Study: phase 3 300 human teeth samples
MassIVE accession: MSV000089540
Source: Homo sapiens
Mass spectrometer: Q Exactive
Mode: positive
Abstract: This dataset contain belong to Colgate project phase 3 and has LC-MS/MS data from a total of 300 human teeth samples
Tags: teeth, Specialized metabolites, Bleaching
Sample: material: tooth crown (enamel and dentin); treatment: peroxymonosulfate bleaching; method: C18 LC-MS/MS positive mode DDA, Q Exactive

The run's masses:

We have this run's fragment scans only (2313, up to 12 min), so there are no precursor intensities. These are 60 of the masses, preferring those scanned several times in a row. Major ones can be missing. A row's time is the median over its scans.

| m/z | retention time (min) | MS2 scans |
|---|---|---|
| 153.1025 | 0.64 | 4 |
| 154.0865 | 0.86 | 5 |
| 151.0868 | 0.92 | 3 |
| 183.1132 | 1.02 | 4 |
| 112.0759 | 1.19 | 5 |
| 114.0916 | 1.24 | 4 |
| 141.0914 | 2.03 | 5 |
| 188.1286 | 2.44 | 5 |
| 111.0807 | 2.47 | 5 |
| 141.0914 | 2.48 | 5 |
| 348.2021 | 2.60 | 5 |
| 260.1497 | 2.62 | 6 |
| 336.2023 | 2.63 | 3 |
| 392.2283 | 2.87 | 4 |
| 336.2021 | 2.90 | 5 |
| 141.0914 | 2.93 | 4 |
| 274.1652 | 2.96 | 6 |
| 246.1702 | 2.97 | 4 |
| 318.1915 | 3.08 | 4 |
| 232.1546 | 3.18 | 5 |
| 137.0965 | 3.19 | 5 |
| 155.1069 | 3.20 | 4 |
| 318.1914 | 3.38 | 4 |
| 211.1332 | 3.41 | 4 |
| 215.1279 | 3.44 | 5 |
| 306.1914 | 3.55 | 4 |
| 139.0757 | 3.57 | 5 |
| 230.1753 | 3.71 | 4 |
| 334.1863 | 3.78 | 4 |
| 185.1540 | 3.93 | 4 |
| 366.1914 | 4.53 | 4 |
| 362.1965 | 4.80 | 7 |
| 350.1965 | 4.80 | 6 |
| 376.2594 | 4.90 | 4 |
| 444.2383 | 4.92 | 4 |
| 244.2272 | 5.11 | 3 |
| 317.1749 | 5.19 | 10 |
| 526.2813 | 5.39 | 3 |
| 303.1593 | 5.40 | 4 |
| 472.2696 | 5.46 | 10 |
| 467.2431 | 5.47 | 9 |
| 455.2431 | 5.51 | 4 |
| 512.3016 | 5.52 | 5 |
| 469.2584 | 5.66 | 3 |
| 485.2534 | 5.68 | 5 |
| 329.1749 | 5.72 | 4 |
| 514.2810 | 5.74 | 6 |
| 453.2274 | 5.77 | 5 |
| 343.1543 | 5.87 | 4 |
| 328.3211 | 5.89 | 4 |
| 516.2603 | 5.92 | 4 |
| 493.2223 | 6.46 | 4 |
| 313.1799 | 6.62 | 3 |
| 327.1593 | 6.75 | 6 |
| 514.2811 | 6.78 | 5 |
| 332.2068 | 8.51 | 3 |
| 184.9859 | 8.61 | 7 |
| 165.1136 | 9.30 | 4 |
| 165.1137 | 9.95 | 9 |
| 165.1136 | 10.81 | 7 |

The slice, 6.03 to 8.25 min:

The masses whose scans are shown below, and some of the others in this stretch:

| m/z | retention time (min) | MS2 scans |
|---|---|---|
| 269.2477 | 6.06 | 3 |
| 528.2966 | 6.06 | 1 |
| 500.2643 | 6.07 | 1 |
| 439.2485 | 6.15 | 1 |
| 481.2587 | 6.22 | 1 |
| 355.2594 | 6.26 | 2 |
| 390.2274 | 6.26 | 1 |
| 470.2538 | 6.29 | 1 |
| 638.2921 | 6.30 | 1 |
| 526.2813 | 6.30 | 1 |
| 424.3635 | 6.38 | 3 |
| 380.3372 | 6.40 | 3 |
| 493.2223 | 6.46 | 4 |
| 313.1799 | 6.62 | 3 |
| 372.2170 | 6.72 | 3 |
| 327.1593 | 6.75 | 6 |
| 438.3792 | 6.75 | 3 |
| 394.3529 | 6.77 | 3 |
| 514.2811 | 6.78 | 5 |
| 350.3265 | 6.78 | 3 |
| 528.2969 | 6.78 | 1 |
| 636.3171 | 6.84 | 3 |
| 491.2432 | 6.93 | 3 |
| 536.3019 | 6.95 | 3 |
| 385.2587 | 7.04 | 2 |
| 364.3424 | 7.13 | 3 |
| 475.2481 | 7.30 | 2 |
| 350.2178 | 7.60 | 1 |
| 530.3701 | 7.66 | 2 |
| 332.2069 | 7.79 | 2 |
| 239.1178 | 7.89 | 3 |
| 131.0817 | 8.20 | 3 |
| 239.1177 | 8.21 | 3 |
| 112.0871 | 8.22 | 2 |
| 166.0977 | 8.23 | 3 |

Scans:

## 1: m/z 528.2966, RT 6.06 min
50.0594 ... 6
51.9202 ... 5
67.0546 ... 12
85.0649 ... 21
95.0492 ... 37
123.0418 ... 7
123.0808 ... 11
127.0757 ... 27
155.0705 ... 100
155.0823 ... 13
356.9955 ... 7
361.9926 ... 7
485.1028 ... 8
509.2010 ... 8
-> Fragments with one fitting formula: 155.0823 C7H11N2O2+, 155.0705 C8H11O3+, 127.0757 C7H11O2+, 95.0492 C6H7O+, 85.0649 C5H9O+, 67.0546 C5H7+.

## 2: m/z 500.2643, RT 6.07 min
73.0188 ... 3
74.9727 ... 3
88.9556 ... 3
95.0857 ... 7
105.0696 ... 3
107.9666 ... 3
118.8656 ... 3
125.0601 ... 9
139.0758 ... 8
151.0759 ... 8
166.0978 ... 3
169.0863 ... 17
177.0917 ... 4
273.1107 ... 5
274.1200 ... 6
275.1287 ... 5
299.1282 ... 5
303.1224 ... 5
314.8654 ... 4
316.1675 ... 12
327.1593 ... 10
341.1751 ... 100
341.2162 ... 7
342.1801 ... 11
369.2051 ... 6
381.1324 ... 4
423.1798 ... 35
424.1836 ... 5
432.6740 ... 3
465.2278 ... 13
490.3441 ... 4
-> C28H38NO7+; most likely C28H34O7 as [M+NH4]+. No structure assigned. Confidence 0.84.
Annotated peaks:
- 95.0857: C7H11+
- 125.0601: C7H9O2+
- 139.0758: C8H11O2+
- 151.0759: C9H11O2+
- 169.0863: C9H13O3+
- 275.1287: C16H19O4+
- 299.1282: C18H19O4+
- 303.1224: C17H19O5+
- 316.1675: C19H24O4+•
- 327.1593: C20H23O4+
- 341.1751: C21H25O4+
- 423.1798: C25H27O6+
- 465.2278: C28H33O6+ loss of H2O + NH3

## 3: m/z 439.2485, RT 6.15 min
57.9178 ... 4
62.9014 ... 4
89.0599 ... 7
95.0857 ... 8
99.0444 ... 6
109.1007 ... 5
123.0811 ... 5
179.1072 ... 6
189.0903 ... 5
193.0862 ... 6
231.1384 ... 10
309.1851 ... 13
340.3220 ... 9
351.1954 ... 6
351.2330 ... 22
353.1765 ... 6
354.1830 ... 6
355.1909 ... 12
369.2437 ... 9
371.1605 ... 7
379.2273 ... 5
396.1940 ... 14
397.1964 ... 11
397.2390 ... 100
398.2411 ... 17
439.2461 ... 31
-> C27H35O5+; most likely C27H34O5 as [M+H]+. No structure assigned. Confidence 0.71.
Annotated peaks:
- 95.0857: C7H11+
- 99.0444: C5H7O2+
- 109.1007: C8H13+
- 179.1072: C11H15O2+
- 193.0862: C11H13O3+
- 231.1384: C15H19O2+
- 309.1851: C21H25O2+
- 351.1954: C23H27O3+ loss of C4H8O2
- 351.2330: C24H31O2+ loss of C3H4O3
- 353.1765: C22H25O4+ loss of C5H10O
- 355.1909: C22H27O4+ loss of C5H8O
- 369.2437: C24H33O3+ loss of C3H2O2
- 379.2273: C25H31O3+ loss of C2H4O2
- 396.1940: C24H28O5+•
- 397.2390: C25H33O4+ loss of C2H2O
- 439.2461: C27H35O5+ (precursor)

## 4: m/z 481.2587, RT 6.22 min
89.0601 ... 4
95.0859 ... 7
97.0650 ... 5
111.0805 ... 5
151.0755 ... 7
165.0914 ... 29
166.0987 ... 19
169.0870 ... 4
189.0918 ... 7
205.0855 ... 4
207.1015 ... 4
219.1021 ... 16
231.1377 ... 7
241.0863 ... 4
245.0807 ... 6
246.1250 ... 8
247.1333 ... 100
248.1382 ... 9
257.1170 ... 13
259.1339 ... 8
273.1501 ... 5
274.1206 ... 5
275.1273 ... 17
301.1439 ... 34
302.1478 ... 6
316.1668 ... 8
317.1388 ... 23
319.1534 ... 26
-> Best ion formula, uncertain: C29H37O6+. Confidence 0.82.
Annotated peaks:
- 95.0859: C7H11+
- 97.0650: C6H9O+
- 111.0805: C7H11O+
- 151.0755: C9H11O2+
- 165.0914: C10H13O2+
- 166.0987: C10H14O2+•
- 169.0870: C9H13O3+
- 189.0918: C12H13O2+
- 205.0855: C12H13O3+
- 207.1015: C12H15O3+
- 219.1021: C13H15O3+
- 231.1377: C15H19O2+
- 241.0863: C15H13O3+
- 245.0807: C14H13O4+
- 247.1333: C15H19O3+
- 257.1170: C16H17O3+
- 259.1339: C16H19O3+
- 273.1501: C17H21O3+
- 301.1439: C18H21O4+
- 317.1388: C18H21O5+

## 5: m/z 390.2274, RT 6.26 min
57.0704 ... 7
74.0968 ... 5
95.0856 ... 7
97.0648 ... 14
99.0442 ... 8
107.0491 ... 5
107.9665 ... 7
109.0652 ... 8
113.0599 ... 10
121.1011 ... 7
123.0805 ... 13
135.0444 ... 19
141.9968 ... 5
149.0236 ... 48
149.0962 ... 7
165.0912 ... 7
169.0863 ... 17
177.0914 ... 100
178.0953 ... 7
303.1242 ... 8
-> Best ion formula, uncertain: C22H32NO5+. Confidence 0.54.
Candidates for C22H28O5 [M+NH4]+, with the chance of each:
- Pyrethrin II, C=CC=CCC1=C(C)C(OC(=O)C2C(C=C(C)C(=O)OC)C2(C)C)CC1=O: 0.15
- not listed: 0.85
Annotated peaks:
- 57.0704: C4H9+
- 95.0856: C7H11+
- 97.0648: C6H9O+
- 99.0442: C5H7O2+
- 107.0491: C7H7O+
- 109.0652: C7H9O+
- 113.0599: C6H9O2+
- 121.1011: C9H13+
- 135.0444: C8H7O2+
- 149.0236: C8H5O3+
- 149.0962: C10H13O+
- 165.0912: C10H13O2+
- 169.0863: C9H13O3+
- 177.0914: C11H13O2+
- 303.1242: C17H19O5+ loss of C5H13N

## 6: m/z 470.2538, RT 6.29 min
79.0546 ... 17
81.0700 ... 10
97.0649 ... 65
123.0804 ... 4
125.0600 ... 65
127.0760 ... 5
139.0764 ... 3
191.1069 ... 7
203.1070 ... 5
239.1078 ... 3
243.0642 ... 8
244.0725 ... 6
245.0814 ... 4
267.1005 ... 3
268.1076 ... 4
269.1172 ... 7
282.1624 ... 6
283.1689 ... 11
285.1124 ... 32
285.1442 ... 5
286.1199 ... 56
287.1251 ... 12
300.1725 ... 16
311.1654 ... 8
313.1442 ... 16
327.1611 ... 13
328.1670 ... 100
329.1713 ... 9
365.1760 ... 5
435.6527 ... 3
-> C27H36NO6+; most likely C27H32O6 as [M+NH4]+. No structure assigned. Confidence 0.90.
Annotated peaks:
- 79.0546: C6H7+
- 81.0700: C6H9+
- 97.0649: C6H9O+
- 125.0600: C7H9O2+
- 127.0760: C7H11O2+
- 191.1069: C12H15O2+
- 203.1070: C13H15O2+
- 269.1172: C17H17O3+
- 283.1689: C19H23O2+
- 285.1124: C17H17O4+
- 286.1199: C17H18O4+•
- 300.1725: C19H24O3+•
- 311.1654: C20H23O3+
- 313.1442: C19H21O4+
- 328.1670: C20H24O4+•
- 365.1760: C23H25O4+

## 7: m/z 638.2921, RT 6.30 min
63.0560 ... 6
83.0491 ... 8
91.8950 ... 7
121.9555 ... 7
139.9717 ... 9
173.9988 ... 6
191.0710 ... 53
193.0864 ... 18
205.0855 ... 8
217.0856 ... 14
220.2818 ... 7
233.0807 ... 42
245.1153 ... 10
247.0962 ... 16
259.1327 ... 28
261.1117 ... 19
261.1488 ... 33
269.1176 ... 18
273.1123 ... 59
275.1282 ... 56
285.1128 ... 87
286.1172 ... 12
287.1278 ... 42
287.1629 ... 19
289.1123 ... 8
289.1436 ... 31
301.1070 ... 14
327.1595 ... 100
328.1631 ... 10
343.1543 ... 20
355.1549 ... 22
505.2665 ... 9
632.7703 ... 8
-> Fragments with one fitting formula: 83.0491 C5H7O+. Formula candidates: C30H44N3O12+ 0.13.

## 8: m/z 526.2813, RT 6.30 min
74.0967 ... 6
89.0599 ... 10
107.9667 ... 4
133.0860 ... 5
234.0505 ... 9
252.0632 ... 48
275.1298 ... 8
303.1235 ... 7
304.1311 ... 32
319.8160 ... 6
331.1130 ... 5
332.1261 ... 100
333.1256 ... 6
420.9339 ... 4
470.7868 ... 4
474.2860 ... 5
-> Fragments with one fitting formula: 89.0599 C4H9O2+, 74.0967 C4H12N+. Formula candidates: C25H45NNaO7S+ 0.09.

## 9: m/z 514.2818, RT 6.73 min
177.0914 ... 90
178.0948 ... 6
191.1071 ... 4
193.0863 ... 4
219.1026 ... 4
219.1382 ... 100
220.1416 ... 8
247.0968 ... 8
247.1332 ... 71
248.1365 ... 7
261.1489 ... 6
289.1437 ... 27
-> Best ion formula, uncertain: C29H40NO7+. Confidence 0.60.
Candidates for C29H36O7 [M+NH4]+, with the chance of each:
- CCCc1c(OCCCOc2ccc(C(C)=O)c(O)c2CC2CC2)ccc2c1OC(C(=O)OC)CC2: 0.04
- C=CCc1c(OCCCOc2ccc3c(c2CCC)OC(C(=O)OC)CC3)ccc(C(C)=O)c1OC: 0.04
- CCCc1c(OCCCOc2ccc(C(C)=O)c(OC)c2CC2CC2)ccc2c1OC(C(=O)O)CC2: 0.03
- not listed: 0.89
Annotated peaks:
- 177.0914: C11H13O2+
- 193.0863: C11H13O3+
- 219.1382: C14H19O2+
- 247.0968: C14H15O4+
- 247.1332: C15H19O3+
- 261.1489: C16H21O3+
- 289.1437: C17H21O4+

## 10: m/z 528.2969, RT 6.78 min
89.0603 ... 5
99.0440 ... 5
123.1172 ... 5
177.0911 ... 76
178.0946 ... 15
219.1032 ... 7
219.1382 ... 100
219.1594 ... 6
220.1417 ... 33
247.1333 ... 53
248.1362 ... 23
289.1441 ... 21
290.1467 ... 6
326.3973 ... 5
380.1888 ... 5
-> Fragments with one fitting formula: 123.1172 C9H15+, 89.0603 C4H9O2+.

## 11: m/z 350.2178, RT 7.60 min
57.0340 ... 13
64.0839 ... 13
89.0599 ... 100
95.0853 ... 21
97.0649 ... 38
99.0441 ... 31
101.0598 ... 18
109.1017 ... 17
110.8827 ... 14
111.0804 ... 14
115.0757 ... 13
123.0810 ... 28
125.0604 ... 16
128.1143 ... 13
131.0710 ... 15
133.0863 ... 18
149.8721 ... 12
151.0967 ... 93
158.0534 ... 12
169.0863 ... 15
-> C16H32NO7+; most likely C16H28O7 as [M+NH4]+. No structure assigned. Confidence 0.80.
Annotated peaks:
- 57.0340: C3H5O+
- 89.0599: C4H9O2+
- 95.0853: C7H11+
- 97.0649: C6H9O+
- 99.0441: C5H7O2+
- 101.0598: C5H9O2+
- 109.1017: C8H13+
- 111.0804: C7H11O+
- 115.0757: C6H11O2+
- 125.0604: C7H9O2+
- 131.0710: C6H11O3+
- 133.0863: C6H13O3+
- 151.0967: C6H15O4+
- 169.0863: C9H13O3+

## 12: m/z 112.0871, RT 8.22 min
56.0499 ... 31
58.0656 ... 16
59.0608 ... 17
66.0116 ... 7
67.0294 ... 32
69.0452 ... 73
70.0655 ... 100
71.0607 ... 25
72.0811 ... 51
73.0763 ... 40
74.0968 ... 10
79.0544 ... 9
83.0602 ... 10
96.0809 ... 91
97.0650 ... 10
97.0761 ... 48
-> C5H10N3+; most likely C5H9N3 as [M+H]+. No structure assigned. Confidence 0.85.
Annotated peaks:
- 56.0499: C3H6N+ loss of C2H4N2
- 58.0656: C3H8N+ loss of C2H2N2
- 59.0608: C2H7N2+ loss of C3H3N
- 67.0294: C3H3N2+ loss of C2H7N
- 69.0452: C3H5N2+ loss of C2H5N
- 70.0655: C4H8N+ loss of CH2N2
- 71.0607: C3H7N2+ loss of C2H3N
- 72.0811: C4H10N+ loss of CN2
- 73.0763: C3H9N2+ loss of C2HN
- 83.0602: C4H7N2+ loss of CH3N

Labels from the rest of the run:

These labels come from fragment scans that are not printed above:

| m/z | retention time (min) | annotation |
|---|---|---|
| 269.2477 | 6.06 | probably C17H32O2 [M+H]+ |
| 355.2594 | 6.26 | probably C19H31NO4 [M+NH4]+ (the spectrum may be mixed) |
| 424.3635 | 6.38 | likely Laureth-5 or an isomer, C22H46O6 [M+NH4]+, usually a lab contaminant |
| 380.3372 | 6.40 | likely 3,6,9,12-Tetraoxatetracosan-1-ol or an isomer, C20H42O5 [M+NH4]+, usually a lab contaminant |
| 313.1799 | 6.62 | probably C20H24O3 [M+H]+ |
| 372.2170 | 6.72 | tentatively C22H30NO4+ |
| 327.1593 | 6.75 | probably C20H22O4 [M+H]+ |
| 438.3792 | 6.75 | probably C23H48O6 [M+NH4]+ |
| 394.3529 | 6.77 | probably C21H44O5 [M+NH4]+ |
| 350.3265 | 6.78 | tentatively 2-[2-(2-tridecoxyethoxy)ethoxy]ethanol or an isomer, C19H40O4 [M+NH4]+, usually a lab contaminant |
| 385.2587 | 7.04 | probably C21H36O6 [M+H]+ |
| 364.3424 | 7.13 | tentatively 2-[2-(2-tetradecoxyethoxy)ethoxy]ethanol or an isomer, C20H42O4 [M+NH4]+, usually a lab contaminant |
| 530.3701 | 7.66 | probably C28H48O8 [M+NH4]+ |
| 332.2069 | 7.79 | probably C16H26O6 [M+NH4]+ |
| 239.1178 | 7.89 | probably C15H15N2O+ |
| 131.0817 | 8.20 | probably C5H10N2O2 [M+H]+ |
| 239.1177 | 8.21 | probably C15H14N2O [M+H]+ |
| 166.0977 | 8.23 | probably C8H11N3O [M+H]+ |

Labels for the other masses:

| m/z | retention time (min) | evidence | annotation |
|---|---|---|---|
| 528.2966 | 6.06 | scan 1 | unknown |
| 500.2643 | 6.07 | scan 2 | probably C28H34O7 [M+NH4]+ |
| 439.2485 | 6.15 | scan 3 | probably C27H34O5 [M+H]+ |
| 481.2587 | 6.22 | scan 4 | tentatively C29H37O6+ |
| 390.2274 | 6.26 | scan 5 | tentatively C22H32NO5+ |
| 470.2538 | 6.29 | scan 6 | probably C27H32O6 [M+NH4]+ |
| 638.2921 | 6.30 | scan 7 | unknown |
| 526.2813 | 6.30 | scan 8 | unknown |
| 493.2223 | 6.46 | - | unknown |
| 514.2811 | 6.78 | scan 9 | tentatively C29H40NO7+ |
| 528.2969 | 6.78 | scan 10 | unknown |
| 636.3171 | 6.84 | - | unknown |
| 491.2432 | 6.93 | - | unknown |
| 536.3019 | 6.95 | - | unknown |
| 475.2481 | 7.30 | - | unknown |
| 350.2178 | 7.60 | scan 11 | probably C16H28O7 [M+NH4]+ |
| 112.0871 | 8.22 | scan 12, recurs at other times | probably C5H9N3 [M+H]+ (perhaps background, or a peak's tail) |